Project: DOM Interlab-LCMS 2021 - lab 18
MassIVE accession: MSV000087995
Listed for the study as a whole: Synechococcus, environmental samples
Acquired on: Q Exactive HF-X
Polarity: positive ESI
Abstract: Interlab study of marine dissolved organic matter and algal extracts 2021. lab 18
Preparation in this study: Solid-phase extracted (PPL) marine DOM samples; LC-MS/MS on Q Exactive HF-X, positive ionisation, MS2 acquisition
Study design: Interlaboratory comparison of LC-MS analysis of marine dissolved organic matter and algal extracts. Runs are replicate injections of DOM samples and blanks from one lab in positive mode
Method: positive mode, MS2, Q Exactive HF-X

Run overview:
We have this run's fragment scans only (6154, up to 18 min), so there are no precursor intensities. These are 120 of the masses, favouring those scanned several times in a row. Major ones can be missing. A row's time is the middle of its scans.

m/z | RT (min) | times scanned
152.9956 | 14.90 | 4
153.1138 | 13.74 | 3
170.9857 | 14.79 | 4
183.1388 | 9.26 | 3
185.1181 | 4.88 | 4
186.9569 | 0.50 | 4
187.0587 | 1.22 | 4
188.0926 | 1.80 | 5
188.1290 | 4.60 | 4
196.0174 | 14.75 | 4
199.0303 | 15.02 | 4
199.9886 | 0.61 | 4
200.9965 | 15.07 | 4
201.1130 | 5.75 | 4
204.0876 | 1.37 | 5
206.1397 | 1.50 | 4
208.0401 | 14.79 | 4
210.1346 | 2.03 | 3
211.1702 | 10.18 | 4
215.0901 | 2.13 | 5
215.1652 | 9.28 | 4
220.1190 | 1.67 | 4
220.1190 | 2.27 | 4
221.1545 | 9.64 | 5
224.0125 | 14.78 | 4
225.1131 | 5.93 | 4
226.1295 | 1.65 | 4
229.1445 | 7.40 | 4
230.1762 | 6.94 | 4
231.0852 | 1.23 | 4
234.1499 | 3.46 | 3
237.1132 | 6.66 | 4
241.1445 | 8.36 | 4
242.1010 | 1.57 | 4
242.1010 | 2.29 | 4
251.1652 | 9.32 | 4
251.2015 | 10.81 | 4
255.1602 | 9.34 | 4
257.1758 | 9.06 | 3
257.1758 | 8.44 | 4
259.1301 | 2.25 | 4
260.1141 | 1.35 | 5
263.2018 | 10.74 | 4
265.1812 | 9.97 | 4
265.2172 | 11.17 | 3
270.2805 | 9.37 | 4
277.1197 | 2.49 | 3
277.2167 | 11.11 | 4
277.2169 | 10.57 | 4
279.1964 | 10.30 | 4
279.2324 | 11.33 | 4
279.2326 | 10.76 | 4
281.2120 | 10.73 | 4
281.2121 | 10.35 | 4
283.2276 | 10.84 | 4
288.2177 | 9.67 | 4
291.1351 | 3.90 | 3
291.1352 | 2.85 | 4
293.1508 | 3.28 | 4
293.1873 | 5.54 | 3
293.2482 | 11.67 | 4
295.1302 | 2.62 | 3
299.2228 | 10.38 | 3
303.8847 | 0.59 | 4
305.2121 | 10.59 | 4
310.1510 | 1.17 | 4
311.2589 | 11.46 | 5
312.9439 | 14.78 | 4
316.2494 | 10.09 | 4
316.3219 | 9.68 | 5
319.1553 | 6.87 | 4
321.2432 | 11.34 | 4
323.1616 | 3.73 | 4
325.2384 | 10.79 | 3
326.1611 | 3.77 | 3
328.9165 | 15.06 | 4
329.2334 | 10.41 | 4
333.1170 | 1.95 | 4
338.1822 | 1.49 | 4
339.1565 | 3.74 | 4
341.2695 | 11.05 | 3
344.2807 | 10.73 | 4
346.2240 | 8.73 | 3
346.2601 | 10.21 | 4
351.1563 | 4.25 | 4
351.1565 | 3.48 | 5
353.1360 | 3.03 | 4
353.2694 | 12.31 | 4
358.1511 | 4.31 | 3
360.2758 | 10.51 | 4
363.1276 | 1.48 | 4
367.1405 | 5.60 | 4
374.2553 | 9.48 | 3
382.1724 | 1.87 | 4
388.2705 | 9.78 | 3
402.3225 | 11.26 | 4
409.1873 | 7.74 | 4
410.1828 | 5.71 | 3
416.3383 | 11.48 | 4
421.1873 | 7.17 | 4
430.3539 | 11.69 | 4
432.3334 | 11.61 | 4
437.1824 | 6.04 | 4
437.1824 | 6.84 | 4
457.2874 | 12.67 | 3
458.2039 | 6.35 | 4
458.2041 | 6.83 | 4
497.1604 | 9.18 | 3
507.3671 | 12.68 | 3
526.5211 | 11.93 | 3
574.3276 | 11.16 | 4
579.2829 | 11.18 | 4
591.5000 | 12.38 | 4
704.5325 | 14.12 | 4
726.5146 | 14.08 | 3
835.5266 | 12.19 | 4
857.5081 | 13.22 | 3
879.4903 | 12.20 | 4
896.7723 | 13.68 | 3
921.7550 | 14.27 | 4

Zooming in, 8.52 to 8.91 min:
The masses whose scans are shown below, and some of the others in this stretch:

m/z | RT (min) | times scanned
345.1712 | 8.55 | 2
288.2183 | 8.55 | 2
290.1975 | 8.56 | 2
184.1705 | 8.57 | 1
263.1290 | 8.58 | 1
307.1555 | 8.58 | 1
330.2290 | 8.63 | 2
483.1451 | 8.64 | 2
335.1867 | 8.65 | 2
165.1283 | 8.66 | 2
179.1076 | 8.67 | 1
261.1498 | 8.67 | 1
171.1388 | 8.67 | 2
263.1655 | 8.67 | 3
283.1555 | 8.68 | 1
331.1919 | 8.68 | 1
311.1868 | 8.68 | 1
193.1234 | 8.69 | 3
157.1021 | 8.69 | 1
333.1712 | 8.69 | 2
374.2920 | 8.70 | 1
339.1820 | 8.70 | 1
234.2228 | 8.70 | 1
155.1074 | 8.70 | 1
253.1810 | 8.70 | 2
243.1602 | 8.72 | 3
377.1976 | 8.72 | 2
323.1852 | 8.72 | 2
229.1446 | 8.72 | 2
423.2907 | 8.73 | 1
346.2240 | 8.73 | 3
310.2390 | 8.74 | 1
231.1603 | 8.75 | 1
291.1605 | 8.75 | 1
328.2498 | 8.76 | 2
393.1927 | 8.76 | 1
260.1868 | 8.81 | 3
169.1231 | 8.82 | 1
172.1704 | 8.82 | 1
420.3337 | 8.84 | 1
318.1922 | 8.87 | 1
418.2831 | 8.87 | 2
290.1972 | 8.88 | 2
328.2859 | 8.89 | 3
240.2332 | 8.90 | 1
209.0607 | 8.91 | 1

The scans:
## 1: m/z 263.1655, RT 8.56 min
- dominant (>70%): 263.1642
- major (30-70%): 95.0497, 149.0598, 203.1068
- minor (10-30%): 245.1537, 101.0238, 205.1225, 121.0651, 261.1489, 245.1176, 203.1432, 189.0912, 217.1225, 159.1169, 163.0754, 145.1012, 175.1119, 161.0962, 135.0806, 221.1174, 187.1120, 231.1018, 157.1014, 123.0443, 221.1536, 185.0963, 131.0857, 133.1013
Composition C16H23O3+; not identified further. Confidence 1.00.
Fragment ions: 263.1642 = C16H23O3+ precursor; 245.1537 = C16H21O2+ (H2O lost); 221.1536 = C14H21O2+ (C2H2O lost); 221.1174 = C13H17O3+ (C3H6 lost); 217.1225 = C14H17O2+ (C2H6O lost); 205.1225 = C13H17O2+ (C3H6O lost); 203.1432 = C14H19O+ (C2H4O2 lost); 203.1068 = C13H15O2+ (C3H8O lost); 189.0912 = C12H13O2+ (C4H10O lost); 187.1120 = C13H15O+ (C3H8O2 lost); 185.0963 = C13H13O+; 175.1119 = C12H15O+ (C4H8O2 lost); 163.0754 = C10H11O2+ (C6H12O lost); 161.0962 = C11H13O+ (C5H10O2 lost); 159.1169 = C12H15+ (C4H8O3 lost); 157.1014 = C12H13+ (C4H10O3 lost); 149.0598 = C9H9O2+ (C7H14O lost); 145.1012 = C11H13+ (C5H10O3 lost); 135.0806 = C9H11O+ (C7H12O2 lost); 133.1013 = C10H13+ (C6H10O3 lost); 131.0857 = C10H11+ (C6H12O3 lost); 123.0443 = C7H7O2+ (C9H16O lost); 121.0651 = C8H9O+ (C8H14O2 lost); 101.0238 = C4H5O3+ (C12H18 lost); 95.0497 = C6H7O+ (C10H16O2 lost)

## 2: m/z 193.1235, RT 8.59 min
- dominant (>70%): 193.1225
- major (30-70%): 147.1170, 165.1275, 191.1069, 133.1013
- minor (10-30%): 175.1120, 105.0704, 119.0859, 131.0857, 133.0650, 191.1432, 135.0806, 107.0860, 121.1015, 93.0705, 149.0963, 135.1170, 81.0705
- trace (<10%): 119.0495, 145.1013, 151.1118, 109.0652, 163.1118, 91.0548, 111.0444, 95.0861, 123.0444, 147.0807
Composition C12H17O2+; not identified further. Confidence 1.00.
Fragment ions: 193.1225 = C12H17O2+ precursor; 175.1120 = C12H15O+ (H2O lost); 165.1275 = C11H17O+ (CO lost); 163.1118 = C11H15O+ (CH2O lost); 151.1118 = C10H15O+ (C2H2O lost); 149.0963 = C10H13O+ (C2H4O lost); 147.1170 = C11H15+ (CH2O2 lost); 147.0807 = C10H11O+ (C2H6O lost); 145.1013 = C11H13+ (CH4O2 lost); 135.1170 = C10H15+ (C2H2O2 lost); 135.0806 = C9H11O+ (C3H6O lost); 133.1013 = C10H13+ (C2H4O2 lost); 133.0650 = C9H9O+ (C3H8O lost); 131.0857 = C10H11+ (C2H6O2 lost); 123.0444 = C7H7O2+ (C5H10 lost); 119.0859 = C9H11+ (C3H6O2 lost); 119.0495 = C8H7O+ (C4H10O lost); 111.0444 = C6H7O2+ (C6H10 lost); 109.0652 = C7H9O+ (C5H8O lost); 107.0860 = C8H11+ (C4H6O2 lost); 105.0704 = C8H9+ (C4H8O2 lost); 95.0861 = C7H11+ (C5H6O2 lost); 93.0705 = C7H9+ (C5H8O2 lost); 91.0548 = C7H7+ (C5H10O2 lost); 81.0705 = C6H9+ (C6H8O2 lost)

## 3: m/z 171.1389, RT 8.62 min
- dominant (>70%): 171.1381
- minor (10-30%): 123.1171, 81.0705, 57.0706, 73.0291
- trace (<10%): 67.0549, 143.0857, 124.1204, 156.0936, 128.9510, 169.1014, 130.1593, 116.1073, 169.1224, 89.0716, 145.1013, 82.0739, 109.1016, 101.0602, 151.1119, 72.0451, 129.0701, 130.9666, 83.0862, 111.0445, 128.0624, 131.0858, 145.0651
Likely formula C10H18O2 ([M+H]+, ion C10H19O2+). Confidence 0.97.
Fragment ions: 171.1381 = C10H19O2+ precursor; 123.1171 = C9H15+ (CH4O2 lost); 109.1016 = C8H13+ (C2H6O2 lost); 101.0602 = C5H9O2+ (C5H10 lost); 83.0862 = C6H11+ (C4H8O2 lost); 81.0705 = C6H9+ (C4H10O2 lost); 73.0291 = C3H5O2+ (C7H14 lost); 67.0549 = C5H7+ (C5H12O2 lost); 57.0706 = C4H9+ (C6H10O2 lost)

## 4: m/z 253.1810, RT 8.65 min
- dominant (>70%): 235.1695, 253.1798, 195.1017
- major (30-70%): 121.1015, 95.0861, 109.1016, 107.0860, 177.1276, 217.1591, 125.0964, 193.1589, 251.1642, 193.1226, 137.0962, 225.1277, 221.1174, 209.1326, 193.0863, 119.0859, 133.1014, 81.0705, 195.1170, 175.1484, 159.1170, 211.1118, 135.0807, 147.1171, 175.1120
Likely formula C15H24O3 ([M+H]+, ion C15H25O3+). Confidence 0.93.
Fragment ions: 253.1798 = C15H25O3+ precursor; 235.1695 = C15H23O2+ (H2O lost); 217.1591 = C15H21O+ (2 H2O lost); 195.1017 = C11H15O3+ (C4H10 lost); 193.1589 = C13H21O+ (C2H4O2 lost); 193.1226 = C12H17O2+ (C3H8O lost); 177.1276 = C12H17O+ (C3H8O2 lost); 175.1484 = C13H19+ (C2H6O3 lost); 175.1120 = C12H15O+; 159.1170 = C12H15+; 147.1171 = C11H15+ (C4H10O3 lost); 137.0962 = C9H13O+ (C6H12O2 lost); 135.0807 = C9H11O+ (C6H14O2 lost); 133.1014 = C10H13+ (C5H12O3 lost); 125.0964 = C8H13O+ (C7H12O2 lost); 119.0859 = C9H11+ (C6H14O3 lost); 109.1016 = C8H13+ (C7H12O3 lost); 107.0860 = C8H11+ (C7H14O3 lost); 95.0861 = C7H11+ (C8H14O3 lost); 81.0705 = C6H9+ (C9H16O3 lost)

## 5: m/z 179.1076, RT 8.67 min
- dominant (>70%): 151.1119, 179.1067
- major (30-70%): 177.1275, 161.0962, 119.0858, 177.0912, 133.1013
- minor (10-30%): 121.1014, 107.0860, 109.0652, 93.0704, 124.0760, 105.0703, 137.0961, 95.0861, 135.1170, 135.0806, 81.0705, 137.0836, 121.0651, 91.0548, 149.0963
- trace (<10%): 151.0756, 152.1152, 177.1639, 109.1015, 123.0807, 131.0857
Likely formula C11H14O2 ([M+H]+, ion C11H15O2+). Confidence 0.79.
Fragment ions: 179.1067 = C11H15O2+ precursor; 161.0962 = C11H13O+ (H2O lost); 151.1119 = C10H15O+ (CO lost); 151.0756 = C9H11O2+ (C2H4 lost); 149.0963 = C10H13O+ (CH2O lost); 137.0961 = C9H13O+ (C2H2O lost); 135.1170 = C10H15+ (CO2 lost); 135.0806 = C9H11O+ (C2H4O lost); 133.1013 = C10H13+ (CH2O2 lost); 131.0857 = C10H11+ (CH4O2 lost); 123.0807 = C8H11O+ (C3H4O lost); 121.0651 = C8H9O+ (C3H6O lost); 119.0858 = C9H11+ (C2H4O2 lost); 109.1015 = C8H13+ (C3H2O2 lost); 109.0652 = C7H9O+ (C4H6O lost); 107.0860 = C8H11+ (C3H4O2 lost); 105.0703 = C8H9+ (C3H6O2 lost); 95.0861 = C7H11+ (C4H4O2 lost); 93.0704 = C7H9+ (C4H6O2 lost); 91.0548 = C7H7+ (C4H8O2 lost); 81.0705 = C6H9+ (C5H6O2 lost)

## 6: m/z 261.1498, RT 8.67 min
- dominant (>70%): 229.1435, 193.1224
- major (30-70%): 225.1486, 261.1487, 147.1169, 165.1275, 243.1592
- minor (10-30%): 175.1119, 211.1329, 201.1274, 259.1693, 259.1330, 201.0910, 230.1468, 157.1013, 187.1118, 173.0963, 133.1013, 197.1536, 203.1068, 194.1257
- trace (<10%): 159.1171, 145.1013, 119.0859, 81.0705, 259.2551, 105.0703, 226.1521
Composition C16H21O3+; not identified further. Confidence 0.97.
Fragment ions: 261.1487 = C16H21O3+ precursor; 211.1329 = C12H19O3+ (C4H2 lost); 203.1068 = C13H15O2+ (C3H6O lost); 201.1274 = C14H17O+ (C2H4O2 lost); 201.0910 = C13H13O2+ (C3H8O lost); 193.1224 = C12H17O2+ (C4H4O lost); 187.1118 = C13H15O+ (C3H6O2 lost); 175.1119 = C12H15O+ (C4H6O2 lost); 173.0963 = C12H13O+ (C4H8O2 lost); 165.1275 = C11H17O+ (C5H4O2 lost); 159.1171 = C12H15+ (C4H6O3 lost); 157.1013 = C12H13+ (C4H8O3 lost); 147.1169 = C11H15+ (C5H6O3 lost); 145.1013 = C11H13+ (C5H8O3 lost); 133.1013 = C10H13+ (C6H8O3 lost); 119.0859 = C9H11+ (C7H10O3 lost); 105.0703 = C8H9+ (C8H12O3 lost); 81.0705 = C6H9+ (C10H12O3 lost)

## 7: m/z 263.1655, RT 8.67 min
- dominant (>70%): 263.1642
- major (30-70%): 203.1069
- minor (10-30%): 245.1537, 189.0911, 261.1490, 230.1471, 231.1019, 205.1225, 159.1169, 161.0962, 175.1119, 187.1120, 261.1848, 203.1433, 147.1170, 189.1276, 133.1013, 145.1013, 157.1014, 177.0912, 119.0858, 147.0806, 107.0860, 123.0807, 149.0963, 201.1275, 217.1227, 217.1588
Composition C16H23O3+; not identified further. Confidence 1.00.
Fragment ions: 263.1642 = C16H23O3+ precursor; 245.1537 = C16H21O2+ (H2O lost); 217.1588 = C15H21O+ (CH2O2 lost); 217.1227 = C14H17O2+ (C2H6O lost); 205.1225 = C13H17O2+ (C3H6O lost); 203.1433 = C14H19O+ (C2H4O2 lost); 203.1069 = C13H15O2+ (C3H8O lost); 201.1275 = C14H17O+ (C2H6O2 lost); 189.1276 = C13H17O+ (C3H6O2 lost); 189.0911 = C12H13O2+ (C4H10O lost); 187.1120 = C13H15O+ (C3H8O2 lost); 177.0912 = C11H13O2+ (C5H10O lost); 175.1119 = C12H15O+ (C4H8O2 lost); 161.0962 = C11H13O+ (C5H10O2 lost); 159.1169 = C12H15+ (C4H8O3 lost); 157.1014 = C12H13+ (C4H10O3 lost); 149.0963 = C10H13O+ (C6H10O2 lost); 147.1170 = C11H15+ (C5H8O3 lost); 147.0806 = C10H11O+ (C6H12O2 lost); 145.1013 = C11H13+ (C5H10O3 lost); 133.1013 = C10H13+ (C6H10O3 lost); 123.0807 = C8H11O+ (C8H12O2 lost); 119.0858 = C9H11+ (C7H12O3 lost); 107.0860 = C8H11+ (C8H12O3 lost)

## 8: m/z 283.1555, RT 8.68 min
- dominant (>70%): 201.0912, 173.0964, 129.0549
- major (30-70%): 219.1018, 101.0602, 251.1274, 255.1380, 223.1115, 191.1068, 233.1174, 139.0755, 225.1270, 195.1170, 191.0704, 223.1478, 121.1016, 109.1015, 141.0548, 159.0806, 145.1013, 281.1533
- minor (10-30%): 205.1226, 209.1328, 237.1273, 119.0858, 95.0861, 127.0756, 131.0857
Likely formula C15H22O5 ([M+H]+, ion C15H23O5+). Confidence 0.86.
Fragment ions: 251.1274 = C14H19O4+ (CH4O lost); 233.1174 = C14H17O3+; 219.1018 = C13H15O3+; 205.1226 = C13H17O2+ (C2H6O3 lost); 201.0912 = C13H13O2+; 191.1068 = C12H15O2+ (C3H8O3 lost); 173.0964 = C12H13O+; 145.1013 = C11H13+ (C4H10O5 lost); 141.0548 = C7H9O3+ (C8H14O2 lost); 139.0755 = C8H11O2+ (C7H12O3 lost); 131.0857 = C10H11+ (C5H12O5 lost); 129.0549 = C6H9O3+ (C9H14O2 lost); 127.0756 = C7H11O2+ (C8H12O3 lost); 119.0858 = C9H11+ (C6H12O5 lost); 109.1015 = C8H13+ (C7H10O5 lost); 101.0602 = C5H9O2+ (C10H14O3 lost); 95.0861 = C7H11+ (C8H12O5 lost)

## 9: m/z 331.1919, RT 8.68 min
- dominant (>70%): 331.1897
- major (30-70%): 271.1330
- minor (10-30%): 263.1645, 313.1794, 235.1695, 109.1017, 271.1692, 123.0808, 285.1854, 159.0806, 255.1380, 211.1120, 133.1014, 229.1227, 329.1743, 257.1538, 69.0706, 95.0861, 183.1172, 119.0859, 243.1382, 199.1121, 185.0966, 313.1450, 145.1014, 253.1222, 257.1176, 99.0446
Composition C20H27O4+; not identified further. Confidence 0.99.
Fragment ions: 331.1897 = C20H27O4+ precursor; 313.1794 = C20H25O3+ (H2O lost); 285.1854 = C19H25O2+ (CH2O2 lost); 271.1692 = C18H23O2+ (C2H4O2 lost); 271.1330 = C17H19O3+ (C3H8O lost); 263.1645 = C16H23O3+ (C4H4O lost); 257.1538 = C17H21O2+ (C3H6O2 lost); 257.1176 = C16H17O3+ (C4H10O lost); 255.1380 = C17H19O2+ (C3H8O2 lost); 253.1222 = C17H17O2+; 243.1382 = C16H19O2+ (C4H8O2 lost); 235.1695 = C15H23O2+ (C5H4O2 lost); 229.1227 = C15H17O2+ (C5H10O2 lost); 211.1120 = C15H15O+ (C5H12O3 lost); 199.1121 = C14H15O+ (C6H12O3 lost); 185.0966 = C13H13O+ (C7H14O3 lost); 183.1172 = C14H15+ (C6H12O4 lost); 159.0806 = C11H11O+ (C9H16O3 lost); 145.1014 = C11H13+ (C9H14O4 lost); 133.1014 = C10H13+ (C10H14O4 lost); 123.0808 = C8H11O+; 119.0859 = C9H11+; 109.1017 = C8H13+; 99.0446 = C5H7O2+; 95.0861 = C7H11+; 69.0706 = C5H9+

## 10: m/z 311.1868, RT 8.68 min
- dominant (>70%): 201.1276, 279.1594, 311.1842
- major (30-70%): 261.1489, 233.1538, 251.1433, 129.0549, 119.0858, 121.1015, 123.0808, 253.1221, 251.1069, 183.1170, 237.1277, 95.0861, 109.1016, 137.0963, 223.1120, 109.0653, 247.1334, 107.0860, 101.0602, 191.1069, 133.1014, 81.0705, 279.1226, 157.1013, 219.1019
Likely formula C17H26O5 ([M+H]+, ion C17H27O5+). Confidence 0.82.
Fragment ions: 311.1842 = C17H27O5+ precursor; 279.1594 = C16H23O4+ (CH4O lost); 261.1489 = C16H21O3+; 247.1334 = C15H19O3+; 233.1538 = C15H21O2+ (C2H6O3 lost); 223.1120 = C16H15O+; 201.1276 = C14H17O+; 191.1069 = C12H15O2+ (C5H12O3 lost); 183.1170 = C14H15+; 157.1013 = C12H13+; 137.0963 = C9H13O+ (C8H14O4 lost); 133.1014 = C10H13+ (C7H14O5 lost); 129.0549 = C6H9O3+ (C11H18O2 lost); 123.0808 = C8H11O+ (C9H16O4 lost); 119.0858 = C9H11+ (C8H16O5 lost); 109.1016 = C8H13+; 109.0653 = C7H9O+; 107.0860 = C8H11+; 101.0602 = C5H9O2+; 95.0861 = C7H11+; 81.0705 = C6H9+

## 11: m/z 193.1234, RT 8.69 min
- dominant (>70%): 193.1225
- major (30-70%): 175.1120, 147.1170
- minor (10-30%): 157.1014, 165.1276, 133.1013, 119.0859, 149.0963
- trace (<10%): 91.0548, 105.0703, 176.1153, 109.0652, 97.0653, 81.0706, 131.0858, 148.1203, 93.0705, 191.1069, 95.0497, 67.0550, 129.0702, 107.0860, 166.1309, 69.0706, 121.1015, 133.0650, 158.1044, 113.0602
Composition C12H17O2+; not identified further. Confidence 1.00.
Fragment ions: 193.1225 = C12H17O2+ precursor; 175.1120 = C12H15O+ (H2O lost); 165.1276 = C11H17O+ (CO lost); 157.1014 = C12H13+ (2 H2O lost); 149.0963 = C10H13O+ (C2H4O lost); 147.1170 = C11H15+ (CH2O2 lost); 133.1013 = C10H13+ (C2H4O2 lost); 133.0650 = C9H9O+ (C3H8O lost); 131.0858 = C10H11+ (C2H6O2 lost); 129.0702 = C10H9+; 119.0859 = C9H11+ (C3H6O2 lost); 113.0602 = C6H9O2+ (C6H8 lost); 109.0652 = C7H9O+ (C5H8O lost); 107.0860 = C8H11+ (C4H6O2 lost); 105.0703 = C8H9+ (C4H8O2 lost); 97.0653 = C6H9O+ (C6H8O lost); 95.0497 = C6H7O+ (C6H10O lost); 93.0705 = C7H9+ (C5H8O2 lost); 91.0548 = C7H7+ (C5H10O2 lost); 81.0706 = C6H9+ (C6H8O2 lost); 69.0706 = C5H9+ (C7H8O2 lost); 67.0550 = C5H7+ (C7H10O2 lost)

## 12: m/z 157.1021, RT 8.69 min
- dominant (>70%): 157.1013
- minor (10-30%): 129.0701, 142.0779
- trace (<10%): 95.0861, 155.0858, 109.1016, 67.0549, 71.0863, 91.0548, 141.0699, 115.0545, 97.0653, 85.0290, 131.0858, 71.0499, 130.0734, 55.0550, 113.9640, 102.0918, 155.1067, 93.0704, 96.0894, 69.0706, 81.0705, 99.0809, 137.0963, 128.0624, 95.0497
Composition C12H13+; not identified further. Possibly formed in the source. Confidence 0.99.
Fragment ions: 157.1013 = C12H13+ precursor; 142.0779 = C11H10+•; 141.0699 = C11H9+ (CH4 lost); 131.0858 = C10H11+ (C2H2 lost); 129.0701 = C10H9+ (C2H4 lost); 115.0545 = C9H7+ (C3H6 lost); 93.0704 = C7H9+ (C5H4 lost); 91.0548 = C7H7+ (C5H6 lost); 81.0705 = C6H9+ (C6H4 lost); 69.0706 = C5H9+ (C7H4 lost); 67.0549 = C5H7+ (C7H6 lost); 55.0550 = C4H7+ (C8H6 lost)

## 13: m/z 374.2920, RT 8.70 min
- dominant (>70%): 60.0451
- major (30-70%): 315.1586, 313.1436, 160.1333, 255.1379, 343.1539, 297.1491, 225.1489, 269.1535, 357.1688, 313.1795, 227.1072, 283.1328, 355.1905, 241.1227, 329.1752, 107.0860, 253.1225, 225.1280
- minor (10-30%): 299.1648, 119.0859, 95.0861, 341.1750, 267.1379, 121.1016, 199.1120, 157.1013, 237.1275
Tentative composition C20H40NO5+.

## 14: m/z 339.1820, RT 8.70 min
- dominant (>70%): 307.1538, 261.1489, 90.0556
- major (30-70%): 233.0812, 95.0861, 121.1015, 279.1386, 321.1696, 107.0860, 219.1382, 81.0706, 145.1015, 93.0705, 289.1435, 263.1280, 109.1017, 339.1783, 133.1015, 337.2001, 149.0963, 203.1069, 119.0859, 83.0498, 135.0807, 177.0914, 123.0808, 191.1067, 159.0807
Tentative composition C18H27O6+. Confidence 0.78.
Fragment ions: 339.1783 = C18H27O6+ precursor; 321.1696 = C18H25O5+ (H2O lost); 307.1538 = C17H23O5+ (CH4O lost); 289.1435 = C17H21O4+; 263.1280 = C15H19O4+ (C3H8O2 lost); 261.1489 = C16H21O3+ (C2H6O3 lost); 219.1382 = C14H19O2+ (C4H8O4 lost); 203.1069 = C13H15O2+ (C5H12O4 lost); 191.1067 = C12H15O2+ (C6H12O4 lost); 177.0914 = C11H13O2+ (C7H14O4 lost); 159.0807 = C11H11O+ (C7H16O5 lost); 149.0963 = C10H13O+ (C8H14O5 lost); 145.1015 = C11H13+ (C7H14O6 lost); 135.0807 = C9H11O+; 133.1015 = C10H13+; 123.0808 = C8H11O+; 119.0859 = C9H11+; 109.1017 = C8H13+; 107.0860 = C8H11+; 95.0861 = C7H11+; 93.0705 = C7H9+; 83.0498 = C5H7O+; 81.0706 = C6H9+

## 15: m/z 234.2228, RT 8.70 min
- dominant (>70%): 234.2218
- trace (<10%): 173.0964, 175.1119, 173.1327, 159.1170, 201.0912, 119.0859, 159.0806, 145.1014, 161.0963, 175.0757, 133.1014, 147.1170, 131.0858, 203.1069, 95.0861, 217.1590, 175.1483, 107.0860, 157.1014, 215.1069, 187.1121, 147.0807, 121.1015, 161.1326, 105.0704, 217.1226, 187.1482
Tentative composition C16H28N+. The call may need more than this one scan.

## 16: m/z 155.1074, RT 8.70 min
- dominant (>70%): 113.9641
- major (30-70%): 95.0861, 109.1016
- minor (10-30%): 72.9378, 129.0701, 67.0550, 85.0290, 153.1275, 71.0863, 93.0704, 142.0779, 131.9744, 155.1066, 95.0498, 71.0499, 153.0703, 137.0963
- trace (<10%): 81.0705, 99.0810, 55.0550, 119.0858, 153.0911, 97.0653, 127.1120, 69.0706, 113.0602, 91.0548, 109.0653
Composition C9H15O2+; not identified further.

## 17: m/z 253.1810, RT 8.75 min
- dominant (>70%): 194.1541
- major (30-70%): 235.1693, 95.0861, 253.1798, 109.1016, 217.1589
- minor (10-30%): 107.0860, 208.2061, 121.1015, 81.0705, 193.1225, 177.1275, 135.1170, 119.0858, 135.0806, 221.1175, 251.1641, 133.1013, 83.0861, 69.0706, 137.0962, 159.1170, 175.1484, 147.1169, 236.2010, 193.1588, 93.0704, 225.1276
Likely formula C15H24O3 ([M+H]+, ion C15H25O3+). Confidence 0.92.
Fragment ions: 253.1798 = C15H25O3+ precursor; 235.1693 = C15H23O2+ (H2O lost); 217.1589 = C15H21O+ (2 H2O lost); 193.1588 = C13H21O+ (C2H4O2 lost); 193.1225 = C12H17O2+ (C3H8O lost); 177.1275 = C12H17O+ (C3H8O2 lost); 175.1484 = C13H19+ (C2H6O3 lost); 159.1170 = C12H15+; 147.1169 = C11H15+ (C4H10O3 lost); 137.0962 = C9H13O+ (C6H12O2 lost); 135.1170 = C10H15+ (C5H10O3 lost); 135.0806 = C9H11O+ (C6H14O2 lost); 133.1013 = C10H13+ (C5H12O3 lost); 119.0858 = C9H11+ (C6H14O3 lost); 109.1016 = C8H13+ (C7H12O3 lost); 107.0860 = C8H11+ (C7H14O3 lost); 95.0861 = C7H11+ (C8H14O3 lost); 93.0704 = C7H9+ (C8H16O3 lost); 83.0861 = C6H11+ (C9H14O3 lost); 81.0705 = C6H9+ (C9H16O3 lost); 69.0706 = C5H9+ (C10H16O3 lost)

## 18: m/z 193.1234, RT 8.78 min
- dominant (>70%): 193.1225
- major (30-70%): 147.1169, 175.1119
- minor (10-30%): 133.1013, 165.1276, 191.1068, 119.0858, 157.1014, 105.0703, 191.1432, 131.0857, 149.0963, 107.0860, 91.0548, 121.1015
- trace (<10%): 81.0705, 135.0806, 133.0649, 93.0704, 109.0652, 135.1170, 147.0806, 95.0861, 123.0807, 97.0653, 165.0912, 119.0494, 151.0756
Composition C12H17O2+; not identified further. Confidence 1.00.
Fragment ions: 193.1225 = C12H17O2+ precursor; 175.1119 = C12H15O+ (H2O lost); 165.1276 = C11H17O+ (CO lost); 165.0912 = C10H13O2+ (C2H4 lost); 157.1014 = C12H13+ (2 H2O lost); 151.0756 = C9H11O2+ (C3H6 lost); 149.0963 = C10H13O+ (C2H4O lost); 147.1169 = C11H15+ (CH2O2 lost); 147.0806 = C10H11O+ (C2H6O lost); 135.1170 = C10H15+ (C2H2O2 lost); 135.0806 = C9H11O+ (C3H6O lost); 133.1013 = C10H13+ (C2H4O2 lost); 133.0649 = C9H9O+ (C3H8O lost); 131.0857 = C10H11+ (C2H6O2 lost); 123.0807 = C8H11O+ (C4H6O lost); 119.0858 = C9H11+ (C3H6O2 lost); 119.0494 = C8H7O+ (C4H10O lost); 109.0652 = C7H9O+ (C5H8O lost); 107.0860 = C8H11+ (C4H6O2 lost); 105.0703 = C8H9+ (C4H8O2 lost); 97.0653 = C6H9O+ (C6H8O lost); 95.0861 = C7H11+ (C5H6O2 lost); 93.0704 = C7H9+ (C5H8O2 lost); 91.0548 = C7H7+ (C5H10O2 lost); 81.0705 = C6H9+ (C6H8O2 lost)

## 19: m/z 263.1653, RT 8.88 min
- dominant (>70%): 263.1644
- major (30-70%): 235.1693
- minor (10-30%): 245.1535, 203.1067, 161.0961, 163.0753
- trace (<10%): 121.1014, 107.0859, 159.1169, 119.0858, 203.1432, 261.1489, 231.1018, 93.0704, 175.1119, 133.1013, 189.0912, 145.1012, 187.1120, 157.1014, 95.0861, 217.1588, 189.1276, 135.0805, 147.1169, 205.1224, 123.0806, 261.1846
Composition C16H23O3+; not identified further. Confidence 1.00.
Fragment ions: 263.1644 = C16H23O3+ precursor; 245.1535 = C16H21O2+ (H2O lost); 235.1693 = C15H23O2+ (CO lost); 217.1588 = C15H21O+ (CH2O2 lost); 205.1224 = C13H17O2+ (C3H6O lost); 203.1432 = C14H19O+ (C2H4O2 lost); 203.1067 = C13H15O2+ (C3H8O lost); 189.1276 = C13H17O+ (C3H6O2 lost); 189.0912 = C12H13O2+ (C4H10O lost); 187.1120 = C13H15O+ (C3H8O2 lost); 175.1119 = C12H15O+ (C4H8O2 lost); 163.0753 = C10H11O2+ (C6H12O lost); 161.0961 = C11H13O+ (C5H10O2 lost); 159.1169 = C12H15+ (C4H8O3 lost); 157.1014 = C12H13+ (C4H10O3 lost); 147.1169 = C11H15+ (C5H8O3 lost); 145.1012 = C11H13+ (C5H10O3 lost); 135.0805 = C9H11O+ (C7H12O2 lost); 133.1013 = C10H13+ (C6H10O3 lost); 123.0806 = C8H11O+ (C8H12O2 lost); 119.0858 = C9H11+ (C7H12O3 lost); 107.0859 = C8H11+ (C8H12O3 lost); 95.0861 = C7H11+ (C9H12O3 lost); 93.0704 = C7H9+ (C9H14O3 lost)

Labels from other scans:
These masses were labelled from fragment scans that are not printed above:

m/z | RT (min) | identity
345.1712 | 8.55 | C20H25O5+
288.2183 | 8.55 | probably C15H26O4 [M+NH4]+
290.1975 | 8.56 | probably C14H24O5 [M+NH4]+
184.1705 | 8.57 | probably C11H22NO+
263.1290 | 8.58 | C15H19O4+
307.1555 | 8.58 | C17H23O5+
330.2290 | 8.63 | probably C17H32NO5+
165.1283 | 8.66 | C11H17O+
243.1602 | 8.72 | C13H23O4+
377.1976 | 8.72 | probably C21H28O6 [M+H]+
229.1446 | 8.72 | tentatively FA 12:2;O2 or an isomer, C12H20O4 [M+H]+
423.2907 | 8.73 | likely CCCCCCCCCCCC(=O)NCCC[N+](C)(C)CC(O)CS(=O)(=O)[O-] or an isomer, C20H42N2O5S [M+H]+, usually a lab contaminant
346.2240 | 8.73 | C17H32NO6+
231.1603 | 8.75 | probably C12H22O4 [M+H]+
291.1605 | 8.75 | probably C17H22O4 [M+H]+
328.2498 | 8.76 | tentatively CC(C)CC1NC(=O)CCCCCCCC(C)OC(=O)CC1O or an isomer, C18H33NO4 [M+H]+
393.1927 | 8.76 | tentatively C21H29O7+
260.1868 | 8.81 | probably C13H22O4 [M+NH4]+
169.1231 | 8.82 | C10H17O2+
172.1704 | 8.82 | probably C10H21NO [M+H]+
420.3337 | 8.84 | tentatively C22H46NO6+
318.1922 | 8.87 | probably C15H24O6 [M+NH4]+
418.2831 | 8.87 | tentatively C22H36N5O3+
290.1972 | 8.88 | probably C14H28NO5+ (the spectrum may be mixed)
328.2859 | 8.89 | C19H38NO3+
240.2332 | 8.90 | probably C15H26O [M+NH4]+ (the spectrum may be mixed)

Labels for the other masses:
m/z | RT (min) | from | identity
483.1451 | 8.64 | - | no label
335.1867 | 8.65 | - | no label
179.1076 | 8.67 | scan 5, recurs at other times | probably C11H14O2 [M+H]+ (perhaps background, or a peak's tail)
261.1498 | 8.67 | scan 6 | C16H21O3+
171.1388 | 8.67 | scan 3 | probably C10H18O2 [M+H]+
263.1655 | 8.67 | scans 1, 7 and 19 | C16H23O3+
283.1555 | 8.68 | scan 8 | probably C15H22O5 [M+H]+
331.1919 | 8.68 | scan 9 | C20H27O4+
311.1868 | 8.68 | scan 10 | probably C17H26O5 [M+H]+
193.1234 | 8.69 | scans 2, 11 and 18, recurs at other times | C12H17O2+ (perhaps background, or a peak's tail)
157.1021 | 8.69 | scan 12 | C12H13+
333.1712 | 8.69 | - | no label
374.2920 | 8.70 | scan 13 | tentatively C20H40NO5+
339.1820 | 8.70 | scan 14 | tentatively C18H27O6+
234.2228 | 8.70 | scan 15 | tentatively C16H28N+
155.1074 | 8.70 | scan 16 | probably C9H15O2+
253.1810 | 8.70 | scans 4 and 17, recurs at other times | probably C15H24O3 [M+H]+ (perhaps background, or a peak's tail)
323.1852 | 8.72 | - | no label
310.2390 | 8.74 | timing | probably [M+H-H2O]+ of the molecule that gives 328.2498 (tentatively CC(C)CC1NC(=O)CCCCCCCC(C)OC(=O)CC1O or an isomer)
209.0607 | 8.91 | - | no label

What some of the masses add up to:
- At 8.76 min, 2 masses probably come from one molecule, tentatively CC(C)CC1NC(=O)CCCCCCCC(C)OC(=O)CC1O or an isomer (C18H33NO4): 328.2498 [M+H]+ and 310.2390 [M+H-H2O]+.